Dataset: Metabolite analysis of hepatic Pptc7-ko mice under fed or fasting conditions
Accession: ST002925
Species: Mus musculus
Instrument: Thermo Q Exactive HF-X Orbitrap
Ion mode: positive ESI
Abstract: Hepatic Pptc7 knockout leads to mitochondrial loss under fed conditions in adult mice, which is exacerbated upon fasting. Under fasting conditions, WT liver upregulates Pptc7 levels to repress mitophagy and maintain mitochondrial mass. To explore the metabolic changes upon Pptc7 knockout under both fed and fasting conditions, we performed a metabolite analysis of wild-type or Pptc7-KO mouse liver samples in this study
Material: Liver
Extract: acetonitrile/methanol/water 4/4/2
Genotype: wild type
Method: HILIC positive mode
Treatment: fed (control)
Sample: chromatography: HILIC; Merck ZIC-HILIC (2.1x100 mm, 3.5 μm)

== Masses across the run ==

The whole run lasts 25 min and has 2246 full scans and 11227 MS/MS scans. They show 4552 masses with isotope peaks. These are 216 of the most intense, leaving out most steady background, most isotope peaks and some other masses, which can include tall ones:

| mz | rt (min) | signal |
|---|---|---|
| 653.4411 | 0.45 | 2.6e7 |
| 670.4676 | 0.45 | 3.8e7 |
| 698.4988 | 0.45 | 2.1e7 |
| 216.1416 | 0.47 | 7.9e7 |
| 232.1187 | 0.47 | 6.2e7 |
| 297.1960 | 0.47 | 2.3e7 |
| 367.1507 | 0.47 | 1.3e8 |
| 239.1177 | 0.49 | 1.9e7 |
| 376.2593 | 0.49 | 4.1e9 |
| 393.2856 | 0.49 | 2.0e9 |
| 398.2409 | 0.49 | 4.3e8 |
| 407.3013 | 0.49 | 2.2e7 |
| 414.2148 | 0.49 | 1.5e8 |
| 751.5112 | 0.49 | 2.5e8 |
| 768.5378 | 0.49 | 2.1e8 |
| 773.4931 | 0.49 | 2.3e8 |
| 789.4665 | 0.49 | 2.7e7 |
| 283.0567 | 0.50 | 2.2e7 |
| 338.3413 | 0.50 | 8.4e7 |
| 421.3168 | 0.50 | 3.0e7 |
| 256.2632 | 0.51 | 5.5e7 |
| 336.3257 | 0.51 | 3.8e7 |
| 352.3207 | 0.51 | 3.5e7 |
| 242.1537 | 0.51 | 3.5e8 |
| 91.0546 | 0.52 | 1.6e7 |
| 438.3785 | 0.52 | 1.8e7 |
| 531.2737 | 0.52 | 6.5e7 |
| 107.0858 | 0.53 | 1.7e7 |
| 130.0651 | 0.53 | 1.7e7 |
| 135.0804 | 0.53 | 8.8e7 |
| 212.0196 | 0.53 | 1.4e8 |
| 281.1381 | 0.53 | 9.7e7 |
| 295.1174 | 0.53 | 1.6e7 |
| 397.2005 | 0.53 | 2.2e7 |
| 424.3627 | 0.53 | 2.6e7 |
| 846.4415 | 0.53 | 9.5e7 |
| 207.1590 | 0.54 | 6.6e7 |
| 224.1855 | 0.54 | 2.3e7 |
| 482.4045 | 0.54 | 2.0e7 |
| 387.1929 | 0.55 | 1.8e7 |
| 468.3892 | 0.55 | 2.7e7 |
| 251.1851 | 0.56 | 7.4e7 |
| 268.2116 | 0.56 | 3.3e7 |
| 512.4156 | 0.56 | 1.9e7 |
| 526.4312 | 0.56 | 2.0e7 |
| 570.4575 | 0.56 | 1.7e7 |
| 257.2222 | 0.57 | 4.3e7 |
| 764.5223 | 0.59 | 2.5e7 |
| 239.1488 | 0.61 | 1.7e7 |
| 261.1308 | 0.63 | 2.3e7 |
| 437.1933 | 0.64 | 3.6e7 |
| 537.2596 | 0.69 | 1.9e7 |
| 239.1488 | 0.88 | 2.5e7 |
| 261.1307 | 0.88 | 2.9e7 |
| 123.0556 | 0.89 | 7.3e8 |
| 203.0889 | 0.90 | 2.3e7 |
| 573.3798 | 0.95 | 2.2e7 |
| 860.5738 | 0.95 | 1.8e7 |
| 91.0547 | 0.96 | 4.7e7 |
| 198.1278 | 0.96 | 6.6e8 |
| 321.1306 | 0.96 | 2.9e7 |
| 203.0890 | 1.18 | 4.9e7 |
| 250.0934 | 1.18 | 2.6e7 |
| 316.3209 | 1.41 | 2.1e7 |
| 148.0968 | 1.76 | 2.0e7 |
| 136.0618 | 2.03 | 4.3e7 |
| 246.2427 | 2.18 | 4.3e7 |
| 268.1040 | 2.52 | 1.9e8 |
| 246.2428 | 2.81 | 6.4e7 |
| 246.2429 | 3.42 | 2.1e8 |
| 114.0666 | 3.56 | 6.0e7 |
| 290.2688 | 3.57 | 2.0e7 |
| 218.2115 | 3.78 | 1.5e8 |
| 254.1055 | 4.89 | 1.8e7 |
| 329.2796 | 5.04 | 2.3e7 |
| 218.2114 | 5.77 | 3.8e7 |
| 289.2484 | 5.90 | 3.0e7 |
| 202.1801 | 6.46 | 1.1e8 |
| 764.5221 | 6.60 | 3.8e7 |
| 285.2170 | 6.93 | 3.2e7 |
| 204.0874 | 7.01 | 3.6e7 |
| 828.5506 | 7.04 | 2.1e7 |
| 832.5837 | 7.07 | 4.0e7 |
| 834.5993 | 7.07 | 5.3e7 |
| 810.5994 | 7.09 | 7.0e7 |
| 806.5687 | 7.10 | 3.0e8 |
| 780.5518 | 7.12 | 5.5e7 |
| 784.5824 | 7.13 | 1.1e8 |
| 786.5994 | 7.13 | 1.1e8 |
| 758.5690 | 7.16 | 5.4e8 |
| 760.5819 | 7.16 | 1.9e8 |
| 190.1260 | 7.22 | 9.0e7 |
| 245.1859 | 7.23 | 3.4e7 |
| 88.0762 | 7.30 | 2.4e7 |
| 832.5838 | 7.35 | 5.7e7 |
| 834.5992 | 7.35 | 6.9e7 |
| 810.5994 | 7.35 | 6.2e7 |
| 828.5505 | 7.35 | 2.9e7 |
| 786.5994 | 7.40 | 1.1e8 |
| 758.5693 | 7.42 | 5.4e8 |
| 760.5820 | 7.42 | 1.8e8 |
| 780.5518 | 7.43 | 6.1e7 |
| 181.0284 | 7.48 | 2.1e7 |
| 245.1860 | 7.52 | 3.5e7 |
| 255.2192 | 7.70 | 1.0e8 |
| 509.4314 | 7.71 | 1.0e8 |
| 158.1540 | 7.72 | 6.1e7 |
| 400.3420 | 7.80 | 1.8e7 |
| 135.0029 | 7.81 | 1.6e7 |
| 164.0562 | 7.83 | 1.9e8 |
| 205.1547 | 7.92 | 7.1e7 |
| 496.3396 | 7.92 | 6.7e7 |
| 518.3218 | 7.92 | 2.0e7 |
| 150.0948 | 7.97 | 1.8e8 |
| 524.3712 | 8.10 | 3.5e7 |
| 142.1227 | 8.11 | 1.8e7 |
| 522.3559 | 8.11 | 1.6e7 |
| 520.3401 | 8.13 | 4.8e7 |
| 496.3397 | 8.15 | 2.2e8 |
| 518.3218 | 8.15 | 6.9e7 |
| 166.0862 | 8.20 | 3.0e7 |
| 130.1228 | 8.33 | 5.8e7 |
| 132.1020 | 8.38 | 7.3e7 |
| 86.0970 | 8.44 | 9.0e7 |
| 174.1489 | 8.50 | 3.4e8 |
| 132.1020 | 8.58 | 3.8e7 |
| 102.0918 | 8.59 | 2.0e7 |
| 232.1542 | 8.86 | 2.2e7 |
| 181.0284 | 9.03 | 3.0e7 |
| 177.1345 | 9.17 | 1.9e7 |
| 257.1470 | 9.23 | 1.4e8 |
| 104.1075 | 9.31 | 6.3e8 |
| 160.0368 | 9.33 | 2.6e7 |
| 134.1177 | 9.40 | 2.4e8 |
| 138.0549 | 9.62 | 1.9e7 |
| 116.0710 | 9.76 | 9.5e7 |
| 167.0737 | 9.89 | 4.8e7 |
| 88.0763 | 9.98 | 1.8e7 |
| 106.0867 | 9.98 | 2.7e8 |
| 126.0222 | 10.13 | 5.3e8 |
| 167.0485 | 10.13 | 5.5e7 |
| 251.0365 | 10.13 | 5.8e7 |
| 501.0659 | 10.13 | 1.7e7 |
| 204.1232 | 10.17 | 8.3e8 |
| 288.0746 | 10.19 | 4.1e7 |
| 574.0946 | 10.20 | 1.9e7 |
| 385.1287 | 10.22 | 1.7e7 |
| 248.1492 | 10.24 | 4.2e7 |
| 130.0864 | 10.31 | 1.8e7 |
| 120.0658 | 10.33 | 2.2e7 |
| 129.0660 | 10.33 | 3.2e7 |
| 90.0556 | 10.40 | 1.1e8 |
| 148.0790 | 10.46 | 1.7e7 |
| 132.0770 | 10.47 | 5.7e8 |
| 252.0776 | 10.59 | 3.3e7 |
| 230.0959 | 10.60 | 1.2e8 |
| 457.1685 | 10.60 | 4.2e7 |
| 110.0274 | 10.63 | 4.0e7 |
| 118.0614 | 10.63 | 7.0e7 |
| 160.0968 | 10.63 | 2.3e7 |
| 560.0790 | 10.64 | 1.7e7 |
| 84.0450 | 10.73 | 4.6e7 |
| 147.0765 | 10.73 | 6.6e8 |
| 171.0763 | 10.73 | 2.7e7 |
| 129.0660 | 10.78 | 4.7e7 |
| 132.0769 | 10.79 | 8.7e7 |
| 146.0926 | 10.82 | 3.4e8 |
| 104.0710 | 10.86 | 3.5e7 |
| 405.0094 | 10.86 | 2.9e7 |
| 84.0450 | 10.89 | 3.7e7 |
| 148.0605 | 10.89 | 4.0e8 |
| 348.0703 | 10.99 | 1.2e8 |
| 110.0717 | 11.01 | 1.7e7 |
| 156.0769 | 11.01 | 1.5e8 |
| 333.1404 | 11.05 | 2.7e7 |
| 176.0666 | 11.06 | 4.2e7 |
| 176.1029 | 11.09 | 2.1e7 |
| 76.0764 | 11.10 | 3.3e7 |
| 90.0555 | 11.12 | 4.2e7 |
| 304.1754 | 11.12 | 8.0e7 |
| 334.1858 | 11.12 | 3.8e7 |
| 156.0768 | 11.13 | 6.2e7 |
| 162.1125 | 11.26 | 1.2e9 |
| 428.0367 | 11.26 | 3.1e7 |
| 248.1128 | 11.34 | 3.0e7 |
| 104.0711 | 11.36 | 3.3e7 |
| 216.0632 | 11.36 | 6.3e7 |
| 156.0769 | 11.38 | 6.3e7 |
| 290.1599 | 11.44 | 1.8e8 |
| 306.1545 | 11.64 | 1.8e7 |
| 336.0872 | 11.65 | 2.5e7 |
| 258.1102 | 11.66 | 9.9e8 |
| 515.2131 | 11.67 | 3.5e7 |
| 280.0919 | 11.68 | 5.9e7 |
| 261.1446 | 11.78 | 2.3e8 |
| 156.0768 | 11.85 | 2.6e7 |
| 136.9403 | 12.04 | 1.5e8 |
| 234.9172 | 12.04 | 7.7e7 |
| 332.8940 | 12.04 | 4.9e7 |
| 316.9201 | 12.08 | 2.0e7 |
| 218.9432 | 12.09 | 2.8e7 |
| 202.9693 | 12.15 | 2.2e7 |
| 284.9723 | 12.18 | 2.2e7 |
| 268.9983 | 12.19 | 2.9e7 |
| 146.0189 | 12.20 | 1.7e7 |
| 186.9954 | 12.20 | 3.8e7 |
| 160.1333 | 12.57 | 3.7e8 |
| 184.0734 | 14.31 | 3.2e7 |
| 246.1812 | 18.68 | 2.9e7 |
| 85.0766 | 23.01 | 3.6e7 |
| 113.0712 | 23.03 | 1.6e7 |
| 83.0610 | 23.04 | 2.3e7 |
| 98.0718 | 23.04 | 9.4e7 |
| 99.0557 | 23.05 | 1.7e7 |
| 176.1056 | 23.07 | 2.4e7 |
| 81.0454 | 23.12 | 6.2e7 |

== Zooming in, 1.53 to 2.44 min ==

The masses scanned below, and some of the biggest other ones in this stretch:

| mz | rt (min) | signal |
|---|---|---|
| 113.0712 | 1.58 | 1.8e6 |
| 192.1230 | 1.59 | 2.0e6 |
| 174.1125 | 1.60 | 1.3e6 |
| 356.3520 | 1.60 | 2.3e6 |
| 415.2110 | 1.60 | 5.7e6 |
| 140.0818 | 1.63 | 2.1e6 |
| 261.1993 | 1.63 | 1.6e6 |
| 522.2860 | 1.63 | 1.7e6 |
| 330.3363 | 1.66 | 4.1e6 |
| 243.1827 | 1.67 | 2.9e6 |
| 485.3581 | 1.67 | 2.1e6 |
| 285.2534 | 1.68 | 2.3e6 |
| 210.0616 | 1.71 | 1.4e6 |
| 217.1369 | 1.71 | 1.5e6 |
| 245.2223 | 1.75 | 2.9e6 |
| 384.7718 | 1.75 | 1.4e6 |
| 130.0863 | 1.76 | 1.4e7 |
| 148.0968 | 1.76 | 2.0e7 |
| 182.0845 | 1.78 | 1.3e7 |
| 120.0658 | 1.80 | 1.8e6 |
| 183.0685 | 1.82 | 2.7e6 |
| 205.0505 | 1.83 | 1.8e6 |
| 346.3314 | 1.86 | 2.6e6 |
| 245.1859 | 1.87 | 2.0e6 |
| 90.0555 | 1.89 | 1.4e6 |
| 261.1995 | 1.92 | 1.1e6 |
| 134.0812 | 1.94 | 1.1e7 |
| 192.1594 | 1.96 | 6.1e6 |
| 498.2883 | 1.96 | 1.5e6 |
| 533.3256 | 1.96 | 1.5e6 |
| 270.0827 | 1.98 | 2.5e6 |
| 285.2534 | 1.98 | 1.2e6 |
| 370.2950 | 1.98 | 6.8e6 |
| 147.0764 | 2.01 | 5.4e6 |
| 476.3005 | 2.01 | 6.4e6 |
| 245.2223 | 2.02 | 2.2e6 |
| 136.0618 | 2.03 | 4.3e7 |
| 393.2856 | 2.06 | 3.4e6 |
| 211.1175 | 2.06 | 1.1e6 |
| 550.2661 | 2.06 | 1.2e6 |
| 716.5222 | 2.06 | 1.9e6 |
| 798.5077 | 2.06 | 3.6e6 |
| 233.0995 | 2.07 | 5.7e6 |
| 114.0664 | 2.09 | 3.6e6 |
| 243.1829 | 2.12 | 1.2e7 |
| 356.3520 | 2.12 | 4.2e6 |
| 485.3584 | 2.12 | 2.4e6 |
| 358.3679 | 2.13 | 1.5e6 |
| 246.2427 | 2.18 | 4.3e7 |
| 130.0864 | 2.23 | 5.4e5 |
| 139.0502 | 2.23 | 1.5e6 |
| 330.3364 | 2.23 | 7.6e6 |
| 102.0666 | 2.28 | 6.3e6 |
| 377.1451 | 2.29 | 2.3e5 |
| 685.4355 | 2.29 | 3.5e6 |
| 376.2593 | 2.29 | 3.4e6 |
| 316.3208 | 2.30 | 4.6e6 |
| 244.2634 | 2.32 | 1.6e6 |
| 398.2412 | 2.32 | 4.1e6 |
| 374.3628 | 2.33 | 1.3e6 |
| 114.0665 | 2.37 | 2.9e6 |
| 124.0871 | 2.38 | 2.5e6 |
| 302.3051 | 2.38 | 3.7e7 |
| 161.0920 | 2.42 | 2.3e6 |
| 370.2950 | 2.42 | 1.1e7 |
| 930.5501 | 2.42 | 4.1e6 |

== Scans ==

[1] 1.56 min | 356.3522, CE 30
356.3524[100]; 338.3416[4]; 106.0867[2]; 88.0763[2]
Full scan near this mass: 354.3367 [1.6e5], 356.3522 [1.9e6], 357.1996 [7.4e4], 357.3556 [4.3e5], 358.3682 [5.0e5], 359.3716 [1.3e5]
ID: Composition C22H46NO2+; not identified further.
Chance of each structure: n-oleyldiethanolamine, CCCCCCCCC=CCCCCCCCCN(CCO)CCO as [M+H]+ 0.24; 16-cyclohexylhexadecanoic acid, O=C(O)CCCCCCCCCCCCCCCC1CCCCC1 as [M+NH4]+ 0.19; none of these 0.57
Peak formulas, by exact mass: m/z 356.3524 C22H46NO2+ precursor; m/z 338.3416 C22H44NO+ (loss of H2O); m/z 106.0867 C4H12NO2+; m/z 88.0763 C4H10NO+

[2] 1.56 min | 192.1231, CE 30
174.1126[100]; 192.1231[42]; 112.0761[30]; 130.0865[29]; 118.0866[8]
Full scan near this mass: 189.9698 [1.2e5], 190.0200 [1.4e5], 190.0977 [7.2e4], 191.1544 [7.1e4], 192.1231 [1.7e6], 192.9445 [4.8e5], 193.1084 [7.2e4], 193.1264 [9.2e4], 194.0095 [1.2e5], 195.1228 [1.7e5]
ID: C8H18NO4+; most likely C8H17NO4 as [M+H]+. No structure assigned.
Peak formulas, by exact mass: m/z 192.1231 C8H18NO4+ precursor; m/z 174.1126 C8H16NO3+ (loss of H2O); m/z 130.0865 C6H12NO2+ (loss of C2H6O2); m/z 118.0866 C5H12NO2+ (loss of C3H6O2); m/z 112.0761 C6H10NO+

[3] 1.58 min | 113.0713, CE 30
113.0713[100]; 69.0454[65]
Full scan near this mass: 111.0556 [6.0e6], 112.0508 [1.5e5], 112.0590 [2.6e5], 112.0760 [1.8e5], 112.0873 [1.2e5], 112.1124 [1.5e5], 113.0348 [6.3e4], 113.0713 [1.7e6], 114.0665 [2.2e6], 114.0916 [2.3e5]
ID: Likely OCCn1ccnc1 (C5H8N2O, [M+H]+). Likely class: Azoles.
Chance of each structure for C5H8N2O [M+H]+: OCCn1ccnc1 0.73; none of these 0.27
Peak formulas, by exact mass: m/z 113.0713 C5H9N2O+ precursor; m/z 69.0454 C3H5N2+ (loss of C2H4O)

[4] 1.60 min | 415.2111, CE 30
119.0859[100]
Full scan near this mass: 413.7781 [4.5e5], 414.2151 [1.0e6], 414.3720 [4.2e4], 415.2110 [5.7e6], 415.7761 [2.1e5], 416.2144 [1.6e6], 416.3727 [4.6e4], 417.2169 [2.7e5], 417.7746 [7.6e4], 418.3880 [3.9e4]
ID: Ion formula probably C24H31O6+.
Peak formulas, by exact mass: m/z 119.0859 C9H11+

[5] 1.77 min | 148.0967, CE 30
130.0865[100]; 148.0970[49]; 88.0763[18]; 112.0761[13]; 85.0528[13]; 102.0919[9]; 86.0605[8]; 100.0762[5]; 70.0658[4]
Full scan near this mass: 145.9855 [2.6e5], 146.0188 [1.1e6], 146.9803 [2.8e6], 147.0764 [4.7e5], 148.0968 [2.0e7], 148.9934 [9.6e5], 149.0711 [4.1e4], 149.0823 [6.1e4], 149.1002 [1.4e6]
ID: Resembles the [M+H]+ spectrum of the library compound (OCCCNCC(O)CO, m/z 150.1125); the precursor differs by -H2. Likely C6H13NO3, observed as [M+H]+. Suggests two fewer hydrogens (one more ring or double bond). The formula is firmer than the structure.
Peak formulas, by exact mass: m/z 148.0970 C6H14NO3+ precursor; m/z 130.0865 C6H12NO2+ (loss of H2O); m/z 112.0761 C6H10NO+ (loss of 2 H2O); m/z 102.0919 C5H12NO+ (loss of CH2O2); m/z 100.0762 C5H10NO+ (loss of CH4O2); m/z 88.0763 C4H10NO+ (loss of C2H4O2); m/z 86.0605 C4H8NO+ (loss of C2H6O2); m/z 70.0658 C4H8N+ (loss of C2H6O3)

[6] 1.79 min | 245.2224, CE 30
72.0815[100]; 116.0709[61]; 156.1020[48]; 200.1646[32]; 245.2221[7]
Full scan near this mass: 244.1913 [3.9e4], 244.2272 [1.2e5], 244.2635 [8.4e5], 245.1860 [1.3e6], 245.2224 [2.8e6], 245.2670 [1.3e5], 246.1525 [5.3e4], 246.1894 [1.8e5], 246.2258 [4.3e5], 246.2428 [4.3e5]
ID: Composition C13H29N2O2+; not identified further.
Peak formulas, by exact mass: m/z 245.2221 C13H29N2O2+ precursor; m/z 200.1646 C11H22NO2+ (loss of C2H7N); m/z 116.0709 C5H10NO2+ (loss of C8H19N); m/z 72.0815 C4H10N+ (loss of C9H19NO2)

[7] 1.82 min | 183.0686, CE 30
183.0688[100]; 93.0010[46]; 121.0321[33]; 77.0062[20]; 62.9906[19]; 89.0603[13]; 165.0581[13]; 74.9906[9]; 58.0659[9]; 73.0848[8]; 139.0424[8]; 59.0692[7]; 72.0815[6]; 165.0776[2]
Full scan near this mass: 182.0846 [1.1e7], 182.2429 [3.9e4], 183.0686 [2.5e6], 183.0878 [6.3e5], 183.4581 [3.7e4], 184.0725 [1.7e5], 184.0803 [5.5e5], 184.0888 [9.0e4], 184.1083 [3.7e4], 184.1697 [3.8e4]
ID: C6H15O4S+; most likely C6H14O4S as [M+H]+. No structure assigned.
Chance of each structure for C6H14O4S [M+H]+: O=S(CCO)CCOCCO (in silico) 0.17; 2-(2-ethylsulfonylethoxy)ethanol, CCS(=O)(=O)CCOCCO 0.11; none of these 0.72
Peak formulas, by exact mass: m/z 183.0688 C6H15O4S+ precursor; m/z 165.0581 C6H13O3S+ (loss of H2O); m/z 139.0424 C4H11O3S+ (loss of C2H4O); m/z 121.0321 C4H9O2S+ (loss of C2H6O2); m/z 93.0010 C2H5O2S+ (loss of C4H10O2); m/z 89.0603 C4H9O2+ (loss of C2H6O2S); m/z 77.0062 C2H5OS+ (loss of C4H10O3); m/z 74.9906 C2H3OS+; m/z 62.9906 CH3OS+ (loss of C5H12O3)

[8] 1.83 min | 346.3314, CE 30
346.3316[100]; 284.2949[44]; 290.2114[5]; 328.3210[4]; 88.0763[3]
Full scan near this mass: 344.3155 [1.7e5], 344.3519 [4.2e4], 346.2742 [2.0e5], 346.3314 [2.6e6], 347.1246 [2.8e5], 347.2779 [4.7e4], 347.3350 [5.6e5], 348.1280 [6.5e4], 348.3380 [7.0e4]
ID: [M+H]+ of C20H43NO3; a weak lead is 2-[2-(2-hydroxyethoxy)ethyl-tetradecylamino]ethanol, CCCCCCCCCCCCCCN(CCO)CCOCCO or something close to it. Likely class: Organonitrogen compounds.
Peak formulas, by exact mass: m/z 346.3316 C20H44NO3+ precursor; m/z 328.3210 C20H42NO2+ (loss of H2O); m/z 284.2949 C18H38NO+ (loss of C2H6O2); m/z 88.0763 C4H10NO+

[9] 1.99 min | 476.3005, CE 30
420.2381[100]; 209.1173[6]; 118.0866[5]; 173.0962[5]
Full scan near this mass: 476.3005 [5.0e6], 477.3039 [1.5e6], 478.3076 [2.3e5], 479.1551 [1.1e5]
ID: Composition C27H42NO6+; not identified further. Likely class: Benzene and substituted derivatives.
Peak formulas, by exact mass: m/z 420.2381 C23H34NO6+ (loss of C4H8); m/z 209.1173 C12H17O3+; m/z 173.0962 C12H13O+; m/z 118.0866 C5H12NO2+

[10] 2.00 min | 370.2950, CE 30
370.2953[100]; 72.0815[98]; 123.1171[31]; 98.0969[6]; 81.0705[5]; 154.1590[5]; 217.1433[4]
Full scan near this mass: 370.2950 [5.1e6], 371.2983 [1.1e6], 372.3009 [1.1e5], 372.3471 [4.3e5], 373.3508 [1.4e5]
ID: [M+H]+, C21H39NO4, COC(=O)CCCCCCCCC(=O)OC1CC(C)(C)N(C)C(C)(C)C1, Methyl 1,2,2,6,6-pentamethyl-4-piperidinyl sebacate [level 2].
Peak formulas, by exact mass: m/z 370.2953 C21H40NO4+ precursor; m/z 154.1590 C10H20N+ (piece *C1CC(C)(C)N(C)C(C)(C)C1); m/z 123.1171 C9H15+; m/z 98.0969 C6H12N+; m/z 81.0705 C6H9+; m/z 72.0815 C4H10N+

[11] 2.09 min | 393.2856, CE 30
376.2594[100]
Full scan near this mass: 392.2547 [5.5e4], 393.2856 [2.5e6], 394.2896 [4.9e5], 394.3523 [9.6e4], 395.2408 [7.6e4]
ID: Ion formula probably C21H37N4O3+.
Chance of each structure for C21H33N3O3 [M+NH4]+: CC(C)(C)C(=O)Nc1cc(NC(=O)C(C)(C)C)cc(NC(=O)C(C)(C)C)c1 0.50; none of these 0.50
Peak formulas, by exact mass: m/z 376.2594 C21H34N3O3+ (loss of NH3)

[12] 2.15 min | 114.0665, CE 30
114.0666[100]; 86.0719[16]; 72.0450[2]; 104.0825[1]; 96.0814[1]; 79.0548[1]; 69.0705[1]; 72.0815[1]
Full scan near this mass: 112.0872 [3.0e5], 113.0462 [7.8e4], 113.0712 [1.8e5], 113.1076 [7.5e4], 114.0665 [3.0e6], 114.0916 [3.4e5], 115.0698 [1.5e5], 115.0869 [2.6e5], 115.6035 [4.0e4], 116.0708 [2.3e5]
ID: [M+H]+ of C4H7N3O; a weak lead is Creatinine, CN1CC(=O)NC1=N or something close to it.
Chance of each structure: Creatinine, CN1CC(=O)NC1=N as [M+H]+ 0.27; Creatine, CN(CC(=O)O)C(=N)N as [M+H-H2O]+ 0.07; none of these 0.66
Peak formulas, by exact mass: m/z 114.0666 C4H8N3O+ precursor; m/z 86.0719 C3H8N3+ (loss of CO); m/z 72.0450 C3H6NO+ (loss of CH2N2)

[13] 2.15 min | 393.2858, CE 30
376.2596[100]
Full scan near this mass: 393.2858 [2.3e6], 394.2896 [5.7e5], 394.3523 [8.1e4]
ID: Ion formula probably C21H37N4O3+.
Chance of each structure for C21H33N3O3 [M+NH4]+: CC(C)(C)C(=O)Nc1cc(NC(=O)C(C)(C)C)cc(NC(=O)C(C)(C)C)c1 0.50; none of these 0.50
Peak formulas, by exact mass: m/z 376.2596 C21H34N3O3+ (loss of NH3)

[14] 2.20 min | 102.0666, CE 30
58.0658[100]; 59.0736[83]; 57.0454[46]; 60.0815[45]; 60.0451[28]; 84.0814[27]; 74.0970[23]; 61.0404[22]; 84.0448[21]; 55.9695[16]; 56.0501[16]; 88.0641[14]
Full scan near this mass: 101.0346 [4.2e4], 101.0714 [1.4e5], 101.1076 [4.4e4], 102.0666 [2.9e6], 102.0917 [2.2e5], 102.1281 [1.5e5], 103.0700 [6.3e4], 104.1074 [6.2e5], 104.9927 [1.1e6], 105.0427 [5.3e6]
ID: Ion formula probably C3H8N3O+. This spectrum alone may not be enough to confirm it.

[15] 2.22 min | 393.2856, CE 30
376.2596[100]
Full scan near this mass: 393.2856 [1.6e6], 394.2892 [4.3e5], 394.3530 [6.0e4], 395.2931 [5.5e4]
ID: Ion formula probably C21H37N4O3+.
Chance of each structure for C21H33N3O3 [M+NH4]+: CC(C)(C)C(=O)Nc1cc(NC(=O)C(C)(C)C)cc(NC(=O)C(C)(C)C)c1 0.50; none of these 0.50
Peak formulas, by exact mass: m/z 376.2596 C21H34N3O3+ (loss of NH3)

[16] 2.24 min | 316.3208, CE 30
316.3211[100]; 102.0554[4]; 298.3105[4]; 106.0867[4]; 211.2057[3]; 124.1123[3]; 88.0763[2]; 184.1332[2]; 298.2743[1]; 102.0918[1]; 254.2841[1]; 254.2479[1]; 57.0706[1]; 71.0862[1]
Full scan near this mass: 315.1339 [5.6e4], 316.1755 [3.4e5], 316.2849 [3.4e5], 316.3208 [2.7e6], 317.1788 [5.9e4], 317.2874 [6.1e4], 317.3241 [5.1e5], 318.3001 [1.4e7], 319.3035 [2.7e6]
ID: Composition C19H42NO2+; not identified further.
Peak formulas, by exact mass: m/z 316.3211 C19H42NO2+ precursor; m/z 298.3105 C19H40NO+ (loss of H2O); m/z 254.2841 C17H36N+ (loss of C2H6O2); m/z 254.2479 C16H32NO+; m/z 124.1123 C8H14N+; m/z 106.0867 C4H12NO2+; m/z 102.0918 C5H12NO+; m/z 88.0763 C4H10NO+; m/z 71.0862 C5H11+; m/z 57.0706 C4H9+

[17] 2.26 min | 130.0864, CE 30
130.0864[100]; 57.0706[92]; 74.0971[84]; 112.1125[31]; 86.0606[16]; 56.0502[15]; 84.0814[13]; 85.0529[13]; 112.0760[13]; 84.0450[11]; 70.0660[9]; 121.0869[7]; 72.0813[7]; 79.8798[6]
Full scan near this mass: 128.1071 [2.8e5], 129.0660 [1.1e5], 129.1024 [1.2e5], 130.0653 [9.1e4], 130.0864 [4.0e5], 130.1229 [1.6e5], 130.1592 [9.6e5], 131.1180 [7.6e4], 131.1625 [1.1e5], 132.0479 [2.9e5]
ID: C6H12NO2+; most likely C6H11NO2 as [M+H]+. No structure assigned. The spectrum may be mixed.
Peak formulas, by exact mass: m/z 130.0864 C6H12NO2+ precursor; m/z 112.0760 C6H10NO+ (loss of H2O); m/z 86.0606 C4H8NO+ (loss of C2H4O); m/z 84.0814 C5H10N+ (loss of CH2O2); m/z 84.0450 C4H6NO+ (loss of C2H6O); m/z 74.0971 C4H12N+ (loss of C2O2); m/z 72.0813 C4H10N+ (loss of C2H2O2); m/z 70.0660 C4H8N+ (loss of C2H4O2); m/z 57.0706 C4H9+ (loss of C2H3NO2); m/z 56.0502 C3H6N+ (loss of C3H6O2)

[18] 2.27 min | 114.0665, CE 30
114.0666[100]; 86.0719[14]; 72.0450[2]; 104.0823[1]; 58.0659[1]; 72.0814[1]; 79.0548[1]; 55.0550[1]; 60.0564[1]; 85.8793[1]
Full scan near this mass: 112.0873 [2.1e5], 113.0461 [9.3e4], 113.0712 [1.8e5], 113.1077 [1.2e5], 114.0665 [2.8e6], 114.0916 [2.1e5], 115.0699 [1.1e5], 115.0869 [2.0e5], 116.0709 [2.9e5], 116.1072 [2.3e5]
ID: [M+H]+ of C4H7N3O; a weak lead is Creatinine, CN1CC(=O)NC1=N or something close to it. Likely class: Carboxylic acids and derivatives.
Chance of each structure: Creatinine, CN1CC(=O)NC1=N as [M+H]+ 0.26; Creatine, CN(CC(=O)O)C(=N)N as [M+H-H2O]+ 0.07; none of these 0.67
Peak formulas, by exact mass: m/z 114.0666 C4H8N3O+ precursor; m/z 86.0719 C3H8N3+ (loss of CO); m/z 72.0450 C3H6NO+ (loss of CH2N2); m/z 58.0659 C3H8N+ (loss of CN2O)

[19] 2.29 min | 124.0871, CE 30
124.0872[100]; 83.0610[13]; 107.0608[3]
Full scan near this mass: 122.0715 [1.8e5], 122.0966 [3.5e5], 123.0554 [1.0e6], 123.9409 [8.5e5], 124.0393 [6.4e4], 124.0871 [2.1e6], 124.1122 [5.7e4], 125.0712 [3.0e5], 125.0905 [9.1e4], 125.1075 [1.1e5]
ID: Composition C6H10N3+; not identified further. A better scan would help confirm this.
Peak formulas, by exact mass: m/z 124.0872 C6H10N3+ precursor; m/z 107.0608 C6H7N2+ (loss of NH3); m/z 83.0610 C4H7N2+ (loss of C2H3N)

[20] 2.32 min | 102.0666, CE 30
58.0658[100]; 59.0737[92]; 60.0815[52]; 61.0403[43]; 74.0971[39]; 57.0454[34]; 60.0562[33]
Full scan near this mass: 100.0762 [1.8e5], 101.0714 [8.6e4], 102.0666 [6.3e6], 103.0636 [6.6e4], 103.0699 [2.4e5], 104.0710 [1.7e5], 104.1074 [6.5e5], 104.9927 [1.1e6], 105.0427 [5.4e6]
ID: Ion formula probably C3H8N3O+. This spectrum alone may not be enough to confirm it.

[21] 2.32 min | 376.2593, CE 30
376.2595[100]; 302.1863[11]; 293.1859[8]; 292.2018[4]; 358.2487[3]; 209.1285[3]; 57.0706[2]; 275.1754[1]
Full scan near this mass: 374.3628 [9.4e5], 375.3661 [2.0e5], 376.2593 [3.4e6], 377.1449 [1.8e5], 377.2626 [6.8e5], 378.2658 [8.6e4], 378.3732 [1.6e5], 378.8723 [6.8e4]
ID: Likely CC(C)(C)C(=O)Nc1cc(NC(=O)C(C)(C)C)cc(NC(=O)C(C)(C)C)c1 (C21H33N3O3, [M+H]+). Likely class: Benzene and substituted derivatives.
Chance of each structure for C21H33N3O3 [M+H]+: CC(C)(C)C(=O)Nc1cc(NC(=O)C(C)(C)C)cc(NC(=O)C(C)(C)C)c1 0.76; none of these 0.24
Peak formulas, by exact mass: m/z 376.2595 C21H34N3O3+ precursor; m/z 358.2487 C21H32N3O2+ (loss of H2O); m/z 302.1863 C17H24N3O2+ (loss of C4H10O); m/z 293.1859 C16H25N2O3+ (loss of C5H9N); m/z 292.2018 C16H26N3O2+ (piece *Nc1cc(NC(=O)C(C)(C)C)cc(NC(=O)C(C)(C)C)c1); m/z 275.1754 C16H23N2O2+ (piece *c1cc(NC(=O)C(C)(C)C)cc(NC(=O)C(C)(C)C)c1); m/z 209.1285 C11H17N2O2+ (loss of C10H17NO); m/z 57.0706 C4H9+ (piece *C(C)(C)C)

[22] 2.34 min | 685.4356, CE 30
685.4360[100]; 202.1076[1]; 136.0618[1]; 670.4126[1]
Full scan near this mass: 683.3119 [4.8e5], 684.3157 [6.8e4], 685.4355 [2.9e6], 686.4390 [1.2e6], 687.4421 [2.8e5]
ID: Composition C42H63NaO4P+; not identified further. Another ion of the same compound would help confirm this.

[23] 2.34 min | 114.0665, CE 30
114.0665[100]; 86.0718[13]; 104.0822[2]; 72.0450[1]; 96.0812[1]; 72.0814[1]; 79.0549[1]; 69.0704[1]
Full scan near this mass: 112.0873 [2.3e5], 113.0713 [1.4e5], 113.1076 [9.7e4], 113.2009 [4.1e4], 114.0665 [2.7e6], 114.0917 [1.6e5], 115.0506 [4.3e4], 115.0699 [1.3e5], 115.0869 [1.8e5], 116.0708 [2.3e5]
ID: [M+H]+ of C4H7N3O; a weak lead is Creatinine, CN1CC(=O)NC1=N or something close to it.
Chance of each structure: Creatinine, CN1CC(=O)NC1=N as [M+H]+ 0.27; Creatine, CN(CC(=O)O)C(=N)N as [M+H-H2O]+ 0.07; none of these 0.66
Peak formulas, by exact mass: m/z 114.0665 C4H8N3O+ precursor; m/z 86.0718 C3H8N3+ (loss of CO); m/z 72.0450 C3H6NO+ (loss of CH2N2)

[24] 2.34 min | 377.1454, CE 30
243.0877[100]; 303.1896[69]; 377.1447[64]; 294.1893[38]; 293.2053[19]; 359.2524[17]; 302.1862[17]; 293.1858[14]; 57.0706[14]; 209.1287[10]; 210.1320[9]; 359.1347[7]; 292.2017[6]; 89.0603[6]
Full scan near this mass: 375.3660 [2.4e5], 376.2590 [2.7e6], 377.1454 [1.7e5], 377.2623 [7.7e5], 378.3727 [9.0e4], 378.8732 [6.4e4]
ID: Ion formula probably C17H21N4O6+. This spectrum alone may not be enough to confirm it. The spectrum may be mixed.

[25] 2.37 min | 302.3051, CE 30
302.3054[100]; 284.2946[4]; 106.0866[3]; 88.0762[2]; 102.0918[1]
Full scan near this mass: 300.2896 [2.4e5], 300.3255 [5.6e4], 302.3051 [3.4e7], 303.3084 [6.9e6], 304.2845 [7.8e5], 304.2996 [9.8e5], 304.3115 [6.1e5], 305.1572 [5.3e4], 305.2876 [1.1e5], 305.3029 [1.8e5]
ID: Composition C18H40NO2+; not identified further.
Peak formulas, by exact mass: m/z 302.3054 C18H40NO2+ precursor; m/z 284.2946 C18H38NO+ (loss of H2O)

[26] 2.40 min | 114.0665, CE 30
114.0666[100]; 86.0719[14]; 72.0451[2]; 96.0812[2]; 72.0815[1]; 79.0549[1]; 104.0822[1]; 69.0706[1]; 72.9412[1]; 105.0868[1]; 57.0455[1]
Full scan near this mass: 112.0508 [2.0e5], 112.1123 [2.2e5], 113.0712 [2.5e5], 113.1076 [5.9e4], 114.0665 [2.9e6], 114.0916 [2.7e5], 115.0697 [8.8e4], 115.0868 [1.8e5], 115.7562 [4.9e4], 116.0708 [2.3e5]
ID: [M+H]+ of C4H7N3O; a weak lead is Creatinine, CN1CC(=O)NC1=N or something close to it. Likely class: Carboxylic acids and derivatives.
Chance of each structure: Creatinine, CN1CC(=O)NC1=N as [M+H]+ 0.27; Creatine, CN(CC(=O)O)C(=N)N as [M+H-H2O]+ 0.07; none of these 0.66
Peak formulas, by exact mass: m/z 114.0666 C4H8N3O+ precursor; m/z 86.0719 C3H8N3+ (loss of CO); m/z 72.0451 C3H6NO+ (loss of CH2N2); m/z 57.0455 C2H5N2+ (loss of C2H3NO)

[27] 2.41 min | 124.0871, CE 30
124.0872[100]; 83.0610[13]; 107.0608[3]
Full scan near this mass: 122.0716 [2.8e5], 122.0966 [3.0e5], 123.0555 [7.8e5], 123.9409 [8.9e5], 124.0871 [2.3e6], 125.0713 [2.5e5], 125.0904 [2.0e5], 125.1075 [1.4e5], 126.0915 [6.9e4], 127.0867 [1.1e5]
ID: Composition C6H10N3+; not identified further. A better scan would help confirm this.
Peak formulas, by exact mass: m/z 124.0872 C6H10N3+ precursor; m/z 107.0608 C6H7N2+ (loss of NH3); m/z 83.0610 C4H7N2+ (loss of C2H3N)

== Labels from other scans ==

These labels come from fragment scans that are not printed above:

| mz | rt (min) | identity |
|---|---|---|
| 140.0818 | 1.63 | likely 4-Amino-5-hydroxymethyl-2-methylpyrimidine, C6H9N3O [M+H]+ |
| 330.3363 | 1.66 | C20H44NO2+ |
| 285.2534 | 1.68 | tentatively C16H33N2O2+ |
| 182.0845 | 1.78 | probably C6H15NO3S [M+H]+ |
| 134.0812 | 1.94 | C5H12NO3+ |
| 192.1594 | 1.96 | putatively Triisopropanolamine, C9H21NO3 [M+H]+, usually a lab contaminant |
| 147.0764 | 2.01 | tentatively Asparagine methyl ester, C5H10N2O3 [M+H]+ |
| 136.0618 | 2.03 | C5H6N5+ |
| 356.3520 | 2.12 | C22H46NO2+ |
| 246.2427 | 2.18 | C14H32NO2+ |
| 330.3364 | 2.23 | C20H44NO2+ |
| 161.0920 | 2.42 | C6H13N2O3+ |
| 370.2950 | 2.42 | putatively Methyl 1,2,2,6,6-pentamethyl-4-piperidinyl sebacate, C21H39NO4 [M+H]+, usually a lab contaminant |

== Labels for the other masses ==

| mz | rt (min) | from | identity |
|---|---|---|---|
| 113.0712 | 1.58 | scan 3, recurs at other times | likely OCCn1ccnc1, C5H8N2O [M+H]+ (perhaps background, or a peak's tail) |
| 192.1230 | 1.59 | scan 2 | probably C8H17NO4 [M+H]+ |
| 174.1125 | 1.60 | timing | probably [M+H-H2O]+ of the molecule that gives 192.1230 (C8H17NO4) |
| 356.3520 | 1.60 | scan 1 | C22H46NO2+ |
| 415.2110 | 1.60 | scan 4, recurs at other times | tentatively C24H31O6+ (perhaps background, or a peak's tail) |
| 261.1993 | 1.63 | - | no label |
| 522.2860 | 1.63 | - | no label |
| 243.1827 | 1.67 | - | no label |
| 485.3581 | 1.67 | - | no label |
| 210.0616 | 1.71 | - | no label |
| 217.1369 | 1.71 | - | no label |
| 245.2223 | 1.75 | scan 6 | C13H29N2O2+ |
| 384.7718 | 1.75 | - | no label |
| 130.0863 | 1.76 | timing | probably [M+H-H2O]+ of the molecule that gives 148.0968 (C6H13NO3) |
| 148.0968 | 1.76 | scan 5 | probably C6H13NO3 [M+H]+ |
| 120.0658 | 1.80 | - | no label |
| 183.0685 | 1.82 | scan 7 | probably C6H14O4S [M+H]+ |
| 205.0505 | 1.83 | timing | probably [M+Na]+ of the molecule that gives 183.0685 (C6H14O4S) |
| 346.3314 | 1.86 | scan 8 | tentatively 2-[2-(2-hydroxyethoxy)ethyl-tetradecylamino]ethanol or an isomer, C20H43NO3 [M+H]+, usually a lab contaminant |
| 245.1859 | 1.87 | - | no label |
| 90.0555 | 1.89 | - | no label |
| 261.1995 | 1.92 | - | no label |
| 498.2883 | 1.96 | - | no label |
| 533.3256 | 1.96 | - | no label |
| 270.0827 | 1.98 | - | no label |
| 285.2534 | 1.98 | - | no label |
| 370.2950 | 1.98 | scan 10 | putatively Methyl 1,2,2,6,6-pentamethyl-4-piperidinyl sebacate, C21H39NO4 [M+H]+, usually a lab contaminant |
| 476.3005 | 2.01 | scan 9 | C27H42NO6+ |
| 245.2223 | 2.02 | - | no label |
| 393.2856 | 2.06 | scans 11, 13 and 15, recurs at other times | tentatively C21H37N4O3+ (perhaps background, or a peak's tail) |
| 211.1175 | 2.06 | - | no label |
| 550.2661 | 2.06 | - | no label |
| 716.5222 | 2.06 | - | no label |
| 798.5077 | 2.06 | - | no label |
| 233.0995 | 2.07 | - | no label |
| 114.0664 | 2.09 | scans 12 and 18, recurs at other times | tentatively Creatinine or an isomer, C4H7N3O [M+H]+ (perhaps background, or a peak's tail) |
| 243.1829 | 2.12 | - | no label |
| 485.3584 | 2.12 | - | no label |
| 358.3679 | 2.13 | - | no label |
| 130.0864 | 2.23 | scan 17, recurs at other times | probably C6H11NO2 [M+H]+ (the spectrum may be mixed) (perhaps background, or a peak's tail) |
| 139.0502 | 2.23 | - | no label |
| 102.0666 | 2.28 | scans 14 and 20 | tentatively C3H8N3O+ |
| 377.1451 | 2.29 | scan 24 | tentatively C17H21N4O6+ (the spectrum may be mixed) |
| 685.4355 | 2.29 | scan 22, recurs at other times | probably C42H63NaO4P+ (perhaps background, or a peak's tail) |
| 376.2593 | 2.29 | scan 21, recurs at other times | likely CC(C)(C)C(=O)Nc1cc(NC(=O)C(C)(C)C)cc(NC(=O)C(C)(C)C)c1, C21H33N3O3 [M+H]+, usually a lab contaminant (perhaps background, or a peak's tail) |
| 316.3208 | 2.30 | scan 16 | C19H42NO2+ |
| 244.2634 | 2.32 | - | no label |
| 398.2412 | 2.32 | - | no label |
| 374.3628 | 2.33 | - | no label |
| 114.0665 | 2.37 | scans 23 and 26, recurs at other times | tentatively Creatinine or an isomer, C4H7N3O [M+H]+ (perhaps background, or a peak's tail) |
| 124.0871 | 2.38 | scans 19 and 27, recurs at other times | probably C6H10N3+ (perhaps background, or a peak's tail) |
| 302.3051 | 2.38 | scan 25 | C18H40NO2+ |
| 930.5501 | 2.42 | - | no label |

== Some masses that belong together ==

- At 1.59 min, 2 masses probably come from one molecule, C8H17NO4: 192.1230 [M+H]+ and 174.1125 [M+H-H2O]+.
- At 1.76 min, 2 masses probably come from one molecule, C6H13NO3: 148.0968 [M+H]+ and 130.0863 [M+H-H2O]+.
- At 1.82 min, 2 masses probably come from one molecule, C6H14O4S: 183.0685 [M+H]+ and 205.0505 [M+Na]+.